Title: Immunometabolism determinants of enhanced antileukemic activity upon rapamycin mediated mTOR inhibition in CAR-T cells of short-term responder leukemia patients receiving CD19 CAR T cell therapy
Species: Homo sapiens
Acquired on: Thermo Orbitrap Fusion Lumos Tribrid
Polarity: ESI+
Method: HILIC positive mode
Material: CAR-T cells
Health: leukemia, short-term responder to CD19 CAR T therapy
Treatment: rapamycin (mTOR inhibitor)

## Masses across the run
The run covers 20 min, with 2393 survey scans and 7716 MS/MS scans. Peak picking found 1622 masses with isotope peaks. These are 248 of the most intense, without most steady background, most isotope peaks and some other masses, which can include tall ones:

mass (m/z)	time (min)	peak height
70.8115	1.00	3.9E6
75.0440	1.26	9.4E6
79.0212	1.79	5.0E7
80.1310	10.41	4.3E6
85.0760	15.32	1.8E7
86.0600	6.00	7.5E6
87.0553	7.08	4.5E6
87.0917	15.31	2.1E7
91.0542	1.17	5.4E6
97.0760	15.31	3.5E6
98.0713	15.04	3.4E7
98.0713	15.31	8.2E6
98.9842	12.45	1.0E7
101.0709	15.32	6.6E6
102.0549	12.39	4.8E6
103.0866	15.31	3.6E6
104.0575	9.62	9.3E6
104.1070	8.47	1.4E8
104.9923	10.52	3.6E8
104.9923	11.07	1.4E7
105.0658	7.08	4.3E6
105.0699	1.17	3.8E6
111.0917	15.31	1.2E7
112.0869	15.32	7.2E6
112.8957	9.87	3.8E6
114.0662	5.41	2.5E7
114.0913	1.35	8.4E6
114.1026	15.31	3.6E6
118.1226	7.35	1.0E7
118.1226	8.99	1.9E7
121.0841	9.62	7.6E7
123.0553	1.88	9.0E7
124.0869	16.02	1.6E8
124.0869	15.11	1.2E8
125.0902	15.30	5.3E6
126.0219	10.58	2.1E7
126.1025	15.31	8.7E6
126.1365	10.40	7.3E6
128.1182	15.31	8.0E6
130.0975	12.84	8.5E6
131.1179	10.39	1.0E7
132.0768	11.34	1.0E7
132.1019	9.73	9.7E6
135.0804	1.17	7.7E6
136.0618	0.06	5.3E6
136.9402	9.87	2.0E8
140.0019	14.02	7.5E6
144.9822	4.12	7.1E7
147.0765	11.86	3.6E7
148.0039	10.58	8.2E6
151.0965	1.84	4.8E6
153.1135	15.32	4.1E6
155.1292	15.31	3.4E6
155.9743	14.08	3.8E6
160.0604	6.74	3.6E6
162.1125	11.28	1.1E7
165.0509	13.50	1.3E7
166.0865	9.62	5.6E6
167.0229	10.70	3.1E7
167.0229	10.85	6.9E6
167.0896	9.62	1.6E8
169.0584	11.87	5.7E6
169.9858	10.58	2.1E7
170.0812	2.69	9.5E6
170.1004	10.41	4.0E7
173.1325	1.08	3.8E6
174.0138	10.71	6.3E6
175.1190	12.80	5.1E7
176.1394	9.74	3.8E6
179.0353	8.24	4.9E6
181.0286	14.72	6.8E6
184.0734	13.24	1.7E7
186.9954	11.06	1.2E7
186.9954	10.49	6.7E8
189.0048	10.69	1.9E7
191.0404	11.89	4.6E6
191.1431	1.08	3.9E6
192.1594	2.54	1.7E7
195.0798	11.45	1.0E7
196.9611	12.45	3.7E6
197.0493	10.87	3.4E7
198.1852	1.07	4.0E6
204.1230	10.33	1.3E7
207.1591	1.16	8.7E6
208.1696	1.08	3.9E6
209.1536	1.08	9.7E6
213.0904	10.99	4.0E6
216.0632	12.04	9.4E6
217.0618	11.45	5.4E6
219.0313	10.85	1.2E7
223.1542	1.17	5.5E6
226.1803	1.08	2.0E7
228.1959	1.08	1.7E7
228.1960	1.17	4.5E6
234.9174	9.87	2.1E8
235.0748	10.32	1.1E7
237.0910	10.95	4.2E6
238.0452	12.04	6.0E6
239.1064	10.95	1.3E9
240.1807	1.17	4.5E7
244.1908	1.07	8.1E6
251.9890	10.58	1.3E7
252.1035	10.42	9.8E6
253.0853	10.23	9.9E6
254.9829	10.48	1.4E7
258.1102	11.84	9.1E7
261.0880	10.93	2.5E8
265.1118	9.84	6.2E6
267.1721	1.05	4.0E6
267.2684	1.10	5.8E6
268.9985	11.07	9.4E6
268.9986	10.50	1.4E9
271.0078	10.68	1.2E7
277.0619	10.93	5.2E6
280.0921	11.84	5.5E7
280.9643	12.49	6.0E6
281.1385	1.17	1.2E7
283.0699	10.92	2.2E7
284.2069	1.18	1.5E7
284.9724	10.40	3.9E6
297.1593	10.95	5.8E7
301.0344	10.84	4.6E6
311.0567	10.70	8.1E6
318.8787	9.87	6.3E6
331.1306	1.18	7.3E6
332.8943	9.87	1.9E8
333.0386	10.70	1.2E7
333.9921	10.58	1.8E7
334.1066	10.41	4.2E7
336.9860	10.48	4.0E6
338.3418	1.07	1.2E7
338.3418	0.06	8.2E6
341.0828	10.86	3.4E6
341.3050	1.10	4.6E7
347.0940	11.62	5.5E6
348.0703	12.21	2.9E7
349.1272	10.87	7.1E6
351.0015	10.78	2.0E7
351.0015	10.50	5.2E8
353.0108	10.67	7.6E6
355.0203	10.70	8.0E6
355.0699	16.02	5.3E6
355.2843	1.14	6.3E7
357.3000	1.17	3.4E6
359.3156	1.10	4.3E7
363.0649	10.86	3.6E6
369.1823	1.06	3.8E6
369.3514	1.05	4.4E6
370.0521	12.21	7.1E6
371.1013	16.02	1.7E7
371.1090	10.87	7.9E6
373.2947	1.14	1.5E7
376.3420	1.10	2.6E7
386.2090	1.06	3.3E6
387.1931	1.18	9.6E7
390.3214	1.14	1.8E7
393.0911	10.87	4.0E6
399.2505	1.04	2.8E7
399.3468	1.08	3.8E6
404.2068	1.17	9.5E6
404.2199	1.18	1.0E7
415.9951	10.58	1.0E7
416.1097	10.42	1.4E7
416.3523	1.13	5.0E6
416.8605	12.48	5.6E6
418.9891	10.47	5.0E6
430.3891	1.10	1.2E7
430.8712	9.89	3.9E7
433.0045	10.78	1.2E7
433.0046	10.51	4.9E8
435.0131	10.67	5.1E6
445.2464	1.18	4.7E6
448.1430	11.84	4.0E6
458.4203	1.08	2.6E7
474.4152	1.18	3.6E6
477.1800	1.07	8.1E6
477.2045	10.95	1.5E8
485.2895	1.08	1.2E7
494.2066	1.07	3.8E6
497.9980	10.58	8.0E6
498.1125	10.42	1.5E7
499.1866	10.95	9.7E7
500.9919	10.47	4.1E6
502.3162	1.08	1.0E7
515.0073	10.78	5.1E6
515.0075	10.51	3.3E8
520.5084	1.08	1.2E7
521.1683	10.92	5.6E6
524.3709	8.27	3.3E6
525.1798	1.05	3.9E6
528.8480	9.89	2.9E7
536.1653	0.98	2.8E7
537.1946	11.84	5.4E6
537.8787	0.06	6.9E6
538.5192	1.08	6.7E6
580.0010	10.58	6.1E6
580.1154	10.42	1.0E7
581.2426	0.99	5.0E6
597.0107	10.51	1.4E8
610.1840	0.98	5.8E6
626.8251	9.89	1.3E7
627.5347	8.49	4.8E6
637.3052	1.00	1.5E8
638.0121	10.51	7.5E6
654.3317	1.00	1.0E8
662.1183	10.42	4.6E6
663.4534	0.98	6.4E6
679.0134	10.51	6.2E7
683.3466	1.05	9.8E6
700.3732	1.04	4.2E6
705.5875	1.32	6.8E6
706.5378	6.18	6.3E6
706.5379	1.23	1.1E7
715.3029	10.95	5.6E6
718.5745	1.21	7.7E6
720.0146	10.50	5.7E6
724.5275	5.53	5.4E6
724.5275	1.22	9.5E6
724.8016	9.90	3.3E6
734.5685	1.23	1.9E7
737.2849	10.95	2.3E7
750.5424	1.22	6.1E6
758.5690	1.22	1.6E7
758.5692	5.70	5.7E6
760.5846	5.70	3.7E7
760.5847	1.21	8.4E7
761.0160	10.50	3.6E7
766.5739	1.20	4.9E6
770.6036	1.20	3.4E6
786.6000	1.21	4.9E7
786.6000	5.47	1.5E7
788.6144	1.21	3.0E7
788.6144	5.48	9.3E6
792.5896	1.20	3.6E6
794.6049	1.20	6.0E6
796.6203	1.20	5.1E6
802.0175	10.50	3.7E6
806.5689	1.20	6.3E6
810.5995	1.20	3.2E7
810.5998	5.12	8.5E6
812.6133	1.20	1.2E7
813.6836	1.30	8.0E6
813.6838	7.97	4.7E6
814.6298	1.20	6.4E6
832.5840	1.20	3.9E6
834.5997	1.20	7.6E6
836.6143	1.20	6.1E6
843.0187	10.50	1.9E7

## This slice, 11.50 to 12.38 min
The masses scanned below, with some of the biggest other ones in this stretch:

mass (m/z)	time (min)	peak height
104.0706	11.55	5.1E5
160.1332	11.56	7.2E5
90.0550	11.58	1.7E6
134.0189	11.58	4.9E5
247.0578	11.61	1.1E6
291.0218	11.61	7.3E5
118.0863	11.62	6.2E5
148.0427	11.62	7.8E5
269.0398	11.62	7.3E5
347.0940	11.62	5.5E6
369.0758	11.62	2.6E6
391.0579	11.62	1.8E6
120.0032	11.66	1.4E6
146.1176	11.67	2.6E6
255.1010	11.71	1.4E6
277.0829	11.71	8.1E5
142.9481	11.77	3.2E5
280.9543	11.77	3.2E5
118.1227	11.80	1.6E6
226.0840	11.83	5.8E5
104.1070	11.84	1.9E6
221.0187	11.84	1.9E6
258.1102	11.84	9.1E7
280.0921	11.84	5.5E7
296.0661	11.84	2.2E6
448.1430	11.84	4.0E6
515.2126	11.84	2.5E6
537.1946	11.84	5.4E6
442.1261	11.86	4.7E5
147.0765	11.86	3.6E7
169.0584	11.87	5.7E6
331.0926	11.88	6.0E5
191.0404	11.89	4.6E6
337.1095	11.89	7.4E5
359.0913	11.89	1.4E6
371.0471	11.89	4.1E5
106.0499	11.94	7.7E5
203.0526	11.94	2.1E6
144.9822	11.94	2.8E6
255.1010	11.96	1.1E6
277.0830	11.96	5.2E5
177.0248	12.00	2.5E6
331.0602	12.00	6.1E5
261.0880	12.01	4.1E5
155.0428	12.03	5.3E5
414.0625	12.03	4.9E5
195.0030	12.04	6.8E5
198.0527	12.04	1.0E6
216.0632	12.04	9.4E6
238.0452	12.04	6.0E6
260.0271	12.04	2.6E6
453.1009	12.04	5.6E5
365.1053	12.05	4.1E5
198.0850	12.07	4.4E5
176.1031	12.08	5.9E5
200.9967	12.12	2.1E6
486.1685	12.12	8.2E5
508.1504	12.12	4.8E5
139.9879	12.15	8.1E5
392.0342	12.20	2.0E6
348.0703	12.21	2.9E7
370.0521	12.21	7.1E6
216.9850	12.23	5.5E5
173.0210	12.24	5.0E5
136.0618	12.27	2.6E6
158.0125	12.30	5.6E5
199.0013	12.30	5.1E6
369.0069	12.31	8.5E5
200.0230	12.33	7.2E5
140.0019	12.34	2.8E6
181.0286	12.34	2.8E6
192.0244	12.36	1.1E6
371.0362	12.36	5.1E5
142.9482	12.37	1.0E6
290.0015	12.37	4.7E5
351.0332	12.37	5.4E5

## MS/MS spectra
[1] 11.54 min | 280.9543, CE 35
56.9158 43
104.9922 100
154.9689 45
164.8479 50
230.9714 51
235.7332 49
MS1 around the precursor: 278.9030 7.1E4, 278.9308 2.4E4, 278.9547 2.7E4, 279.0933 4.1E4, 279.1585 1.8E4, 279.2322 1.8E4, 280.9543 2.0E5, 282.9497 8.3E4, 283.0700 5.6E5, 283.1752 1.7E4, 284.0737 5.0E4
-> Reads as inorganic or metal-containing ion. Confidence 0.65.

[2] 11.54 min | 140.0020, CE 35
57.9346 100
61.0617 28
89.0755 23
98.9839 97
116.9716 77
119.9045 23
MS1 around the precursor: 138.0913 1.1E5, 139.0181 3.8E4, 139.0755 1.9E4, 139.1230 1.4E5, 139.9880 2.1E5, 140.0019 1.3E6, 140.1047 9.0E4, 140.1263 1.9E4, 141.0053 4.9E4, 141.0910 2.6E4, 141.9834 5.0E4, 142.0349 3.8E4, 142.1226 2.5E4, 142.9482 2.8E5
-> Reads as inorganic or metal-containing ion. Confidence 0.80.

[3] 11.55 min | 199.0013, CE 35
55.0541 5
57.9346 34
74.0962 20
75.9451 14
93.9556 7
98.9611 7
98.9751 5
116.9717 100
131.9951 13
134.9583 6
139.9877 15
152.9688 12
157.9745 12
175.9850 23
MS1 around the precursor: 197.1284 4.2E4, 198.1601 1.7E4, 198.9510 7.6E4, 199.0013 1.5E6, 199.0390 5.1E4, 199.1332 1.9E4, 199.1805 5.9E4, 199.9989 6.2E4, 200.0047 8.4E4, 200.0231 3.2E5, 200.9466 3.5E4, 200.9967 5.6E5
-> Reads as inorganic or metal-containing ion. Confidence 0.80.

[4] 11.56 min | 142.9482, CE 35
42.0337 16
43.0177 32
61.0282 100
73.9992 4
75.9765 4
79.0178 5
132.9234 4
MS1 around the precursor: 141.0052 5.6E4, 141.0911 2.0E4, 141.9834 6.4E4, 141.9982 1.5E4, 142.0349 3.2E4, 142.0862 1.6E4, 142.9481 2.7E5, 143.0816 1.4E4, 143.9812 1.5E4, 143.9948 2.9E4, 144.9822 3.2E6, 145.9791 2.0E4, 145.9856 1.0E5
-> No confident match or formula.

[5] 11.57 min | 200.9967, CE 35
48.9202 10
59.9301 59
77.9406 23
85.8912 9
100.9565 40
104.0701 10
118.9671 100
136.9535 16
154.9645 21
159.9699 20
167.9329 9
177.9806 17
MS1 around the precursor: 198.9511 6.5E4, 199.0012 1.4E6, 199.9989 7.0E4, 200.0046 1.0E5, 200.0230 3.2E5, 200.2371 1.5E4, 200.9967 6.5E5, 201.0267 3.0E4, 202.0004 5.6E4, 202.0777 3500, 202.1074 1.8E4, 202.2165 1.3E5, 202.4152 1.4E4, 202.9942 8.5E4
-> Reads as inorganic or metal-containing ion. Confidence 0.80.

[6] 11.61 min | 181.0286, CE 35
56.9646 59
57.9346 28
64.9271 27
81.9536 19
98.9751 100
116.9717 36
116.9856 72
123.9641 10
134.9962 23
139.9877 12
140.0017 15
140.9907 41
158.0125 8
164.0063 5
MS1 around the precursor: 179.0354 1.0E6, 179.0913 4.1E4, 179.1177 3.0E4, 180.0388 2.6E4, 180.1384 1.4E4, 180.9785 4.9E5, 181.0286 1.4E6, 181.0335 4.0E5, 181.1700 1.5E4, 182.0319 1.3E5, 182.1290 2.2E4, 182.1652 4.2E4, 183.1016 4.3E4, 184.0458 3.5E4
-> Reads as inorganic or metal-containing ion. Confidence 0.80.

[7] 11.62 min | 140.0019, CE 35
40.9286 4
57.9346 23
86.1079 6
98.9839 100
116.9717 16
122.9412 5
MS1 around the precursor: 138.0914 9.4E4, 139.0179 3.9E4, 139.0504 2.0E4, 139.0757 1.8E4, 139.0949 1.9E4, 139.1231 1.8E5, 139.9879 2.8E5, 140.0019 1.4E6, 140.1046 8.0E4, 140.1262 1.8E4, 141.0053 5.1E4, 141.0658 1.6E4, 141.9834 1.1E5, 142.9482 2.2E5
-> Reads as inorganic or metal-containing ion. Confidence 0.80.

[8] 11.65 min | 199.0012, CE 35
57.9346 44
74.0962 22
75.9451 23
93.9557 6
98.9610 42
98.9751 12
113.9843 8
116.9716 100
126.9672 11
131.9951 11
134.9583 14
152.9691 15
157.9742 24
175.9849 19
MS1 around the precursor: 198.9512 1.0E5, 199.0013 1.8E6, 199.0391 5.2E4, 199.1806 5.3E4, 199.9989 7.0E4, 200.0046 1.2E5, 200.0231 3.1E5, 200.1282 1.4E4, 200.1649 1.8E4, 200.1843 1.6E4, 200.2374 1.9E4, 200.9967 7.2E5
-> Reads as inorganic or metal-containing ion. Confidence 0.80.

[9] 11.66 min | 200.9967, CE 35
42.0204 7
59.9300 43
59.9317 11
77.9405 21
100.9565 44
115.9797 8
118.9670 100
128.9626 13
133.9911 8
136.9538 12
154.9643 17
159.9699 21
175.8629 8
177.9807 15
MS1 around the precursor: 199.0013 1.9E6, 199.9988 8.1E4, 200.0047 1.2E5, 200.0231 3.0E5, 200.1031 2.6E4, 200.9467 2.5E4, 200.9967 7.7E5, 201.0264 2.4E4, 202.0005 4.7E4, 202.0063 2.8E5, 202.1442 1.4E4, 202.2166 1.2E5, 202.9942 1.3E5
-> Reads as inorganic or metal-containing ion. Confidence 0.80.

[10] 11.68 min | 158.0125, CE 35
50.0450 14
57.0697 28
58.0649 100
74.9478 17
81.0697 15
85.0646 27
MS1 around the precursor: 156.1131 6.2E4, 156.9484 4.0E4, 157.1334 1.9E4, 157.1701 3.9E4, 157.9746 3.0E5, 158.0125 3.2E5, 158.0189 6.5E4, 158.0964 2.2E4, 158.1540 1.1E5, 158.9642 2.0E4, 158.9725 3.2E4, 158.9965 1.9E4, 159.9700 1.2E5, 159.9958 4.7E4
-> Unassigned. The spectrum may be mixed.

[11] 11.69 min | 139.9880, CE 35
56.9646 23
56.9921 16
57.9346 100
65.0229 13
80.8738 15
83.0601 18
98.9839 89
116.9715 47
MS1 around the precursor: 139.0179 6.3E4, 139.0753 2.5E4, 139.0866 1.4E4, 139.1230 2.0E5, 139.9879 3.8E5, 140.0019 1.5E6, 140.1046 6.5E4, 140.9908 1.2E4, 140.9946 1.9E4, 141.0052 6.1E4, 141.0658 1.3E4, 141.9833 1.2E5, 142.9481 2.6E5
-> Reads as inorganic or metal-containing ion. Confidence 0.80. The spectrum may be mixed.

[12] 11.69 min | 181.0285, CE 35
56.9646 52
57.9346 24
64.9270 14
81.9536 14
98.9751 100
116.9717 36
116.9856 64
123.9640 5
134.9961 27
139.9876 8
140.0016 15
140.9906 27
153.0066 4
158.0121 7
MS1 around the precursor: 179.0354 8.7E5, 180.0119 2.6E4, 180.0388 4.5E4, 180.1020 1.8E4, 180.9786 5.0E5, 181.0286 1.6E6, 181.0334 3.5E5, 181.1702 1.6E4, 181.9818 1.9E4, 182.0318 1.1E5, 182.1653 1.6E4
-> Reads as inorganic or metal-containing ion. Confidence 0.80.

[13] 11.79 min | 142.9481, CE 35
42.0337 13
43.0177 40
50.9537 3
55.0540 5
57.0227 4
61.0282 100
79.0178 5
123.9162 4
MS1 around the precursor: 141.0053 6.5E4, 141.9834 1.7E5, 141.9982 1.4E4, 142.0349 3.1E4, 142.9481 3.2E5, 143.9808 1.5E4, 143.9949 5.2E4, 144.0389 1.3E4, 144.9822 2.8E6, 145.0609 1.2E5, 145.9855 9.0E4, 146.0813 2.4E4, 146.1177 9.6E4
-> Not annotated.

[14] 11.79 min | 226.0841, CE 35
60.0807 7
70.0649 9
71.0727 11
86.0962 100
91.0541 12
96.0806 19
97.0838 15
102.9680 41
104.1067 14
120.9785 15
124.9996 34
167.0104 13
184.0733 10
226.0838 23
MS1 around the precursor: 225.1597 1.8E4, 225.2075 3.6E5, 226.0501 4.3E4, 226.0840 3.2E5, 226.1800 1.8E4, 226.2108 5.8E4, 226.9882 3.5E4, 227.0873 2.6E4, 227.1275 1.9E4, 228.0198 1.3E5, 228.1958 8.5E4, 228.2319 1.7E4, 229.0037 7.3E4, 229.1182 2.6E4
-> Ion formula probably C7H17NO5P+. Confidence 0.75.
Peak assignments:
226.0838 = C7H17NO5P+ (precursor)
184.0733 = C5H15NO4P+
167.0104 = C4H8O5P+
124.9996 = C2H6O4P+
104.1067 = C5H14NO+
96.0806 = C6H10N+
91.0541 = C7H7+
86.0962 = C5H12N+
70.0649 = C4H8N+
60.0807 = C3H10N+
Possible structures for C7H17NO5P [M]+ (probability):
2-[acetyloxy(hydroxy)phosphoryl]oxyethyl-trimethylazanium, CC(=O)OP(=O)(O)OCC[N+](C)(C)C, p=0.11
2-[hydroxy(2-oxoethoxy)phosphoryl]oxyethyl-trimethylazanium, C[N+](C)(C)CCOP(=O)(O)OCC=O, p=0.08
not listed, p=0.81

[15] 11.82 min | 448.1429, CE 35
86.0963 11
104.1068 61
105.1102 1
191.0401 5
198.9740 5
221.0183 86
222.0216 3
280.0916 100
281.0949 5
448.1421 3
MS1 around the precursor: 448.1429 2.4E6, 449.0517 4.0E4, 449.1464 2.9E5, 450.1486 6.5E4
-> Small ions: 104.1068 C5H14NO+, 86.0963 C5H12N+. Possible markers: 104.1068 (choline).

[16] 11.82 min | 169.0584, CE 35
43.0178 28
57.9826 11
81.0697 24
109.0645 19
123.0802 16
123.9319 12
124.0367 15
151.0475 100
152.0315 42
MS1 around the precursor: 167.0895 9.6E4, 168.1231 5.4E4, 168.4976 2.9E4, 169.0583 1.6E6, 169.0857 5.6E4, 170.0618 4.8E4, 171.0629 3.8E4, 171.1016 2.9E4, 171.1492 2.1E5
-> Likely Glutamine, NC(=O)CCC(N)C(=O)O (C5H10N2O3, [M+Na]+). Confidence 0.87. Class: Carboxylic acids and derivatives.
Peak assignments:
152.0315 = C5H7NNaO3+
151.0475 = C5H8N2NaO2+
124.0367 = C4H7NNaO2+
43.0178 = C2H3O+
Possible structures for C5H10N2O3 [M+Na]+ (probability):
Glutamine, NC(=O)CCC(N)C(=O)O, p=0.87
not listed, p=0.13

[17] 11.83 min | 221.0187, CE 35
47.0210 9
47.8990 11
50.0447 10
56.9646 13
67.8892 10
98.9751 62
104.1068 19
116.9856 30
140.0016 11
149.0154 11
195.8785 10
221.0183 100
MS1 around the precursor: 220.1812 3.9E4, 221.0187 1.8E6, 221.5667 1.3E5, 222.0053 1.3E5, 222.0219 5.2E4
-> The ion is C5H11NaO6P+. Possibly formed in the source. Much of the strong signal is not assigned to this ion.

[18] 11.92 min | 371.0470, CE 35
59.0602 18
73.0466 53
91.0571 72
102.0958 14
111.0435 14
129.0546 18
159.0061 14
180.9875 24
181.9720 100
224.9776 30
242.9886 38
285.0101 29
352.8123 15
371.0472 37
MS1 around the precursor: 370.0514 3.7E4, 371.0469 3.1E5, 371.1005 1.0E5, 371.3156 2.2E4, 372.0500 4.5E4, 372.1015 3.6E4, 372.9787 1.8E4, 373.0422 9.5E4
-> Small ions: 129.0546 C6H9O3+, 111.0435 C6H7O2+, 59.0602 C2H7N2+.

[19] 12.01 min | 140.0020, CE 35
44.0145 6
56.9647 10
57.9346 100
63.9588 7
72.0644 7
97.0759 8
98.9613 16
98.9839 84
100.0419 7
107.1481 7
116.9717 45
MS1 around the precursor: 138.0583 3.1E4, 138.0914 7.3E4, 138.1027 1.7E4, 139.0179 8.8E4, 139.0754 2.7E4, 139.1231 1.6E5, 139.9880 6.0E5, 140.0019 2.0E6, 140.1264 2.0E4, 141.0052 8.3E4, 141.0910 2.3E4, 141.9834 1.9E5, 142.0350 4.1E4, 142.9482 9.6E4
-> Reads as inorganic or metal-containing ion. Confidence 0.80.

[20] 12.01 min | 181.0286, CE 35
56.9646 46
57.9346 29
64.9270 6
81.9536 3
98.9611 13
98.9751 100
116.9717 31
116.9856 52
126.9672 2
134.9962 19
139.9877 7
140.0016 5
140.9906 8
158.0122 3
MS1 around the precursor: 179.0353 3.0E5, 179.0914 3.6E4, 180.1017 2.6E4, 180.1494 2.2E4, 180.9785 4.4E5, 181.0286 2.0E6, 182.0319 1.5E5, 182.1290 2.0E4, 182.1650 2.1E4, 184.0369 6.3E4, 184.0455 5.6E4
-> Reads as inorganic or metal-containing ion. Confidence 0.80.

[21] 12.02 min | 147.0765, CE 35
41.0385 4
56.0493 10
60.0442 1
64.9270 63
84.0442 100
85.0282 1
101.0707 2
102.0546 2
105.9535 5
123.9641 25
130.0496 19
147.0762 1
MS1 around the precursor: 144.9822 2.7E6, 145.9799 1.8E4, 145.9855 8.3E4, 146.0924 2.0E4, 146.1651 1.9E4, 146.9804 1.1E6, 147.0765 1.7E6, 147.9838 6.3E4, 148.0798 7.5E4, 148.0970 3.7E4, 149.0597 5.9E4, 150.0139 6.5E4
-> Elutes with scan 16, and together they fit one molecule, C5H10N2O3, as [M+Na]+ there and [M+H]+ here. Likely Glutamine, NC(=O)CCC(N)C(=O)O (C5H10N2O3, [M+H]+). Confidence 0.88. Class: Carboxylic acids and derivatives.
Peak assignments:
147.0762 = C5H11N2O3+ (precursor)
130.0496 = C5H8NO3+
84.0442 = C4H6NO+
56.0493 = C3H6N+
41.0385 = C3H5+
Possible structures for C5H10N2O3 [M+H]+ (probability):
Glutamine, NC(=O)CCC(N)C(=O)O, p=0.88
not listed, p=0.12

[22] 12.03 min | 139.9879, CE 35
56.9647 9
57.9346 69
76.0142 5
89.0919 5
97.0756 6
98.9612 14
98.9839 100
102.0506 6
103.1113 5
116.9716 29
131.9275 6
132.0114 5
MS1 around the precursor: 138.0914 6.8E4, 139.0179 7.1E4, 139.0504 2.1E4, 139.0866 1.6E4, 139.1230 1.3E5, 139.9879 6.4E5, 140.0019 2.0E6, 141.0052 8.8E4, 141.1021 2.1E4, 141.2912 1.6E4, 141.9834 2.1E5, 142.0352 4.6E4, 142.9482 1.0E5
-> Reads as inorganic or metal-containing ion. Confidence 0.80. The spectrum may be mixed.

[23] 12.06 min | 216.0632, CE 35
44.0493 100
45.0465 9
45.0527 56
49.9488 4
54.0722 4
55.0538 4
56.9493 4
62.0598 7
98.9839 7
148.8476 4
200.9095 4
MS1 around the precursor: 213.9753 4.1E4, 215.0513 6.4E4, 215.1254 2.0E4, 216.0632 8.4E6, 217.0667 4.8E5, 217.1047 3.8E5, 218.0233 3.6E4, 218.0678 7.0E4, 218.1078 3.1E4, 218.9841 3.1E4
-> Likely glycerol-3-phosphoethanolamine, NCCOP(=O)(O)OCC(O)CO (C5H14NO6P, [M+H]+). Confidence 0.75. Class: Glycerophospholipids.
Peak assignments:
98.9839 = H4O4P+
62.0598 = C2H8NO+
44.0493 = C2H6N+
Possible structures for C5H14NO6P [M+H]+ (probability):
glycerol-3-phosphoethanolamine, NCCOP(=O)(O)OCC(O)CO, p=0.75
not listed, p=0.25

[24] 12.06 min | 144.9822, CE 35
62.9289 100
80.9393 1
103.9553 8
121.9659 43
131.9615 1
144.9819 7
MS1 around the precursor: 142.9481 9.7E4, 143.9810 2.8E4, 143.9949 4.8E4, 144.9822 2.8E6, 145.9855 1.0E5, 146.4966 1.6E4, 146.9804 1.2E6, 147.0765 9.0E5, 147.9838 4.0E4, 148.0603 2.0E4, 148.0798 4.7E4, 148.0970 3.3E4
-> Reads as inorganic or metal-containing ion. Confidence 0.80.

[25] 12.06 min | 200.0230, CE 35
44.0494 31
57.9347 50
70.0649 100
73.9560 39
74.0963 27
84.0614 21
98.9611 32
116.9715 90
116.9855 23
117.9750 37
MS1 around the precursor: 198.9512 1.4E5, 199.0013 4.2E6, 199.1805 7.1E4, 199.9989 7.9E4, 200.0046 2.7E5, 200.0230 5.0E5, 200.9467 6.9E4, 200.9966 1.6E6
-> Reads as inorganic or metal-containing ion. Confidence 0.80.

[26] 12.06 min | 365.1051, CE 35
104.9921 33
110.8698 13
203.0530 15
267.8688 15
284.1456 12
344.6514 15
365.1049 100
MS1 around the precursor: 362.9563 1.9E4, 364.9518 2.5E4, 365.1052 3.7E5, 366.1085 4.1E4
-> Ion formula probably C12H22NaO11+.

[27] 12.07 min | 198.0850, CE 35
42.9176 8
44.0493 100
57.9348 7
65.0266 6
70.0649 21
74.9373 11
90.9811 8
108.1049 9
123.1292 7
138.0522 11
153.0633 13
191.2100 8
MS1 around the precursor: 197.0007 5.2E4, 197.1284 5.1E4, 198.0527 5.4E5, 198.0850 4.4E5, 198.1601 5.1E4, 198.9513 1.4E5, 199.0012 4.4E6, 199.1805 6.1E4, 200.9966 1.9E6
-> Likely Citrulline, NC(=O)NCCCC(N)C(=O)O (C6H13N3O3, [M+Na]+). Confidence 0.89. Class: Carboxylic acids and derivatives. This ion alone may not settle the call. The spectrum may be mixed.
Peak assignments:
153.0633 = C5H10N2NaO2+
138.0522 = C5H9NNaO2+
70.0649 = C4H8N+
44.0493 = C2H6N+

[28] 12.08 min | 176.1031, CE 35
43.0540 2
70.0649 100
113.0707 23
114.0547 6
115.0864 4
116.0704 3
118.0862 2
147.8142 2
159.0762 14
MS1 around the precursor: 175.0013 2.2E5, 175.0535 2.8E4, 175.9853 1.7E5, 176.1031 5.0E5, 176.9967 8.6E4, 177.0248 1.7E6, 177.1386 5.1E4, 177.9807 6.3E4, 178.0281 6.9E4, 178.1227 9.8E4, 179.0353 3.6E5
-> Comes out with scan 27, and together they fit one molecule, C6H13N3O3, as [M+Na]+ there and [M+H]+ here. C6H13N3O3, seen as [M+H]+. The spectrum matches Citrulline, N=C(O)NCCCC(N)C(=O)O (MSI level 2). (Organic acids and derivatives > Carboxylic acids and derivatives).
Peak assignments:
159.0762 = C6H11N2O3+
116.0704 = C5H10NO2+ (piece *CCCC(N)C(=O)O)
115.0864 = C5H11N2O+
114.0547 = C5H8NO2+
113.0707 = C5H9N2O+
70.0649 = C4H8N+
43.0540 = C3H7+

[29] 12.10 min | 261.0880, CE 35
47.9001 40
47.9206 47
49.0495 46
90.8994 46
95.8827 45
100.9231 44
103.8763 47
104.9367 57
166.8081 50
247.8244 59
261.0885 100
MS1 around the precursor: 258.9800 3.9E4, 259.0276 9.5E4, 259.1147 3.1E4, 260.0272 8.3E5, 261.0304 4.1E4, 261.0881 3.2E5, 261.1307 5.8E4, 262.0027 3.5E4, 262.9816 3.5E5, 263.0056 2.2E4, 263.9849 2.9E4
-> The ion is C8H18N2NaO4S+. This ion alone may not settle the call. Much of the strong signal is not assigned to this ion.

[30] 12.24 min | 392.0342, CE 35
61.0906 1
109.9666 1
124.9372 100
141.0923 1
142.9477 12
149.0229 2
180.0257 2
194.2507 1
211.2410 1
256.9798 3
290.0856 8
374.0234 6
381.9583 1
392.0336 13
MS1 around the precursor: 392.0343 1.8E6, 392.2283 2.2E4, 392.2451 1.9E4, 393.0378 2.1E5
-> No annotation.

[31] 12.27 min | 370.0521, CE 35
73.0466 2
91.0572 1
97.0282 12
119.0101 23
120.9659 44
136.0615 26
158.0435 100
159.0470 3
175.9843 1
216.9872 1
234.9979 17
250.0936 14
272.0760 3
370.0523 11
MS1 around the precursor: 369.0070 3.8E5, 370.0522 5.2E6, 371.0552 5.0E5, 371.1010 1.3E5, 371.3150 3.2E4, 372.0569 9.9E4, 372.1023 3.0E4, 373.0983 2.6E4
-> Putatively adenosine 5'-monophosphate (C10H14N5O7P, [M+Na]+): Nc1ncnc2c1ncn2C1OC(COP(=O)(O)O)C(O)C1O. Belongs to Nucleosides, nucleotides, and analogues / Purine nucleotides.
Peak assignments:
370.0523 = C10H14N5NaO7P+ (precursor)
136.0615 = C5H6N5+ protonated adenine
119.0101 = C5H4NaO2+
97.0282 = C5H5O2+

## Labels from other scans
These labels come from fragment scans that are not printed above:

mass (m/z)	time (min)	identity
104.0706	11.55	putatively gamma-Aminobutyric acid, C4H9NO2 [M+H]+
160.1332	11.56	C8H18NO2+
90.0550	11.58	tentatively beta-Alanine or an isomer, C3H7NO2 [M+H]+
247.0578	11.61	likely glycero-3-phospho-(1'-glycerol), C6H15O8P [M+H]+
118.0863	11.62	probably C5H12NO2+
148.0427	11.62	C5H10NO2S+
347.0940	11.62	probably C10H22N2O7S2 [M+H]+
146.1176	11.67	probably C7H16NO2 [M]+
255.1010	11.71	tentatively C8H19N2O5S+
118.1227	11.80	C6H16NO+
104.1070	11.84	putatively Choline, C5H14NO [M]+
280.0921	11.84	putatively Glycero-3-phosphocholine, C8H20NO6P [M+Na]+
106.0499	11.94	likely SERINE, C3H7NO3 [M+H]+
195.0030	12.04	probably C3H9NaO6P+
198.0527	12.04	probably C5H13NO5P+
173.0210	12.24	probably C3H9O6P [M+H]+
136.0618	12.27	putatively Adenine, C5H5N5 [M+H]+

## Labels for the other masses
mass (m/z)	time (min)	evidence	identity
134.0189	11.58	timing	probably [M+2Na-H]+ of the molecule that gives 90.0550 (tentatively beta-Alanine or an isomer)
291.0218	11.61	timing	probably [M+2Na-H]+ of the molecule that gives 247.0578 (likely glycero-3-phospho-(1'-glycerol))
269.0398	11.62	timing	probably [M+Na]+ of the molecule that gives 247.0578 (likely glycero-3-phospho-(1'-glycerol))
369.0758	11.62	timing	probably [M+Na]+ of the molecule that gives 347.0940 (C10H22N2O7S2)
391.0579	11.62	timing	probably [M+2Na-H]+ of the molecule that gives 347.0940 (C10H22N2O7S2)
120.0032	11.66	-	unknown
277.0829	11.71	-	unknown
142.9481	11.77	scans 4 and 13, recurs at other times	unknown (perhaps background, or a peak's tail)
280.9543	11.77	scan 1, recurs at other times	probably an inorganic or metal-containing ion (perhaps background, or a peak's tail)
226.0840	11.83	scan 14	tentatively C7H17NO5P+
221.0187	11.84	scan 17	probably C5H11NaO6P+ (the spectrum may be mixed)
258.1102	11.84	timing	probably [M+H]+ of the molecule that gives 280.0921 (putatively Glycero-3-phosphocholine)
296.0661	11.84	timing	probably [M+K]+ of the molecule that gives 280.0921 (putatively Glycero-3-phosphocholine)
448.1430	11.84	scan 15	unknown
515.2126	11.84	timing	probably [2M+H]+ of the molecule that gives 280.0921 (putatively Glycero-3-phosphocholine)
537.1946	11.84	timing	probably [2M+Na]+ of the molecule that gives 280.0921 (putatively Glycero-3-phosphocholine)
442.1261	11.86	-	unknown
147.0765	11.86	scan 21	likely Glutamine, C5H10N2O3 [M+H]+
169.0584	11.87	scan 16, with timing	probably [M+Na]+ of the molecule that gives 147.0765 (likely Glutamine)
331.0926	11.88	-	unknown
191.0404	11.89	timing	probably [M+2Na-H]+ of the molecule that gives 147.0765 (likely Glutamine)
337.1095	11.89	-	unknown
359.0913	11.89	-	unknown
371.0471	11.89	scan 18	unknown
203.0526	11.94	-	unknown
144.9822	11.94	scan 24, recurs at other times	probably an inorganic or metal-containing ion (perhaps background, or a peak's tail)
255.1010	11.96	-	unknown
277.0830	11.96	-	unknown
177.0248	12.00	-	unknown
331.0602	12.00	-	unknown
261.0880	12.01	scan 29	probably C8H18N2NaO4S+ (the spectrum may be mixed)
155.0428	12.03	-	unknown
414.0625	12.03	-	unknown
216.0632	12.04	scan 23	likely glycerol-3-phosphoethanolamine, C5H14NO6P [M+H]+
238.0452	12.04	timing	probably [M+Na]+ of the molecule that gives 216.0632 (likely glycerol-3-phosphoethanolamine)
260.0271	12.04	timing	probably [M+2Na-H]+ of the molecule that gives 216.0632 (likely glycerol-3-phosphoethanolamine)
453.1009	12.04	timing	probably [2M+Na]+ of the molecule that gives 216.0632 (likely glycerol-3-phosphoethanolamine)
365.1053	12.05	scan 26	tentatively C12H22NaO11+
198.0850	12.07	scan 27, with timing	probably [M+Na]+ of the molecule that gives 176.1031 (putatively Citrulline)
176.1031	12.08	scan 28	putatively Citrulline, C6H13N3O3 [M+H]+
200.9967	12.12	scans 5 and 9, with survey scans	probably an isotope peak of 199.0013
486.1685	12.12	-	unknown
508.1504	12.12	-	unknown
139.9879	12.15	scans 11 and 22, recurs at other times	probably an inorganic or metal-containing ion (perhaps background, or a peak's tail)
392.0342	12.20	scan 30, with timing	probably [M+2Na-H]+ of the molecule that gives 370.0521 (putatively adenosine 5'-monophosphate)
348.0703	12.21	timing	probably [M+H]+ of the molecule that gives 370.0521 (putatively adenosine 5'-monophosphate)
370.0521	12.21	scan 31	putatively adenosine 5'-monophosphate, C10H14N5O7P [M+Na]+
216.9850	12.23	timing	probably [M+2Na-H]+ of the molecule that gives 173.0210 (C3H9O6P)
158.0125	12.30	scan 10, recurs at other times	unknown (perhaps background, or a peak's tail)
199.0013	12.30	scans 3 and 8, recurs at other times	probably an inorganic or metal-containing ion (perhaps background, or a peak's tail)
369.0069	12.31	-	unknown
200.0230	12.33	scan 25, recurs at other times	probably an inorganic or metal-containing ion (perhaps background, or a peak's tail)
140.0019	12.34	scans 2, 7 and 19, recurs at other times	probably an inorganic or metal-containing ion (perhaps background, or a peak's tail)
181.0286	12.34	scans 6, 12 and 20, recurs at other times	probably an inorganic or metal-containing ion (perhaps background, or a peak's tail)
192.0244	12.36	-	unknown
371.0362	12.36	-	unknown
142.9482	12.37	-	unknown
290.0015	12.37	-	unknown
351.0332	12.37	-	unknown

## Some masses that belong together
- At 11.58 min, 2 masses probably come from one molecule, tentatively beta-Alanine or an isomer (C3H7NO2): 90.0550 [M+H]+ and 134.0189 [M+2Na-H]+.
- At 11.61 min, 3 masses probably come from one molecule, likely glycero-3-phospho-(1'-glycerol) (C6H15O8P): 247.0578 [M+H]+, 269.0398 [M+Na]+ and 291.0218 [M+2Na-H]+.
- At 11.62 min, 3 masses probably come from one molecule, C10H22N2O7S2: 347.0940 [M+H]+, 369.0758 [M+Na]+ and 391.0579 [M+2Na-H]+.
- At 11.84 min, 5 masses probably come from one molecule, putatively Glycero-3-phosphocholine (C8H20NO6P): 280.0921 [M+Na]+, 258.1102 [M+H]+, 296.0661 [M+K]+, 515.2126 [2M+H]+ and 537.1946 [2M+Na]+.
- At 11.86 min, 3 masses probably come from one molecule, likely Glutamine (C5H10N2O3): 147.0765 [M+H]+, 169.0584 [M+Na]+ and 191.0404 [M+2Na-H]+.
- At 12.04 min, 4 masses probably come from one molecule, likely glycerol-3-phosphoethanolamine (C5H14NO6P): 216.0632 [M+H]+, 238.0452 [M+Na]+, 260.0271 [M+2Na-H]+ and 453.1009 [2M+Na]+.
- At 12.08 min, 2 masses probably come from one molecule, putatively Citrulline (C6H13N3O3): 176.1031 [M+H]+ and 198.0850 [M+Na]+.
- At 12.21 min, 3 masses probably come from one molecule, putatively adenosine 5'-monophosphate (C10H14N5O7P): 370.0521 [M+Na]+, 348.0703 [M+H]+ and 392.0342 [M+2Na-H]+.
- At 12.24 min, 2 masses probably come from one molecule, C3H9O6P: 173.0210 [M+H]+ and 216.9850 [M+2Na-H]+.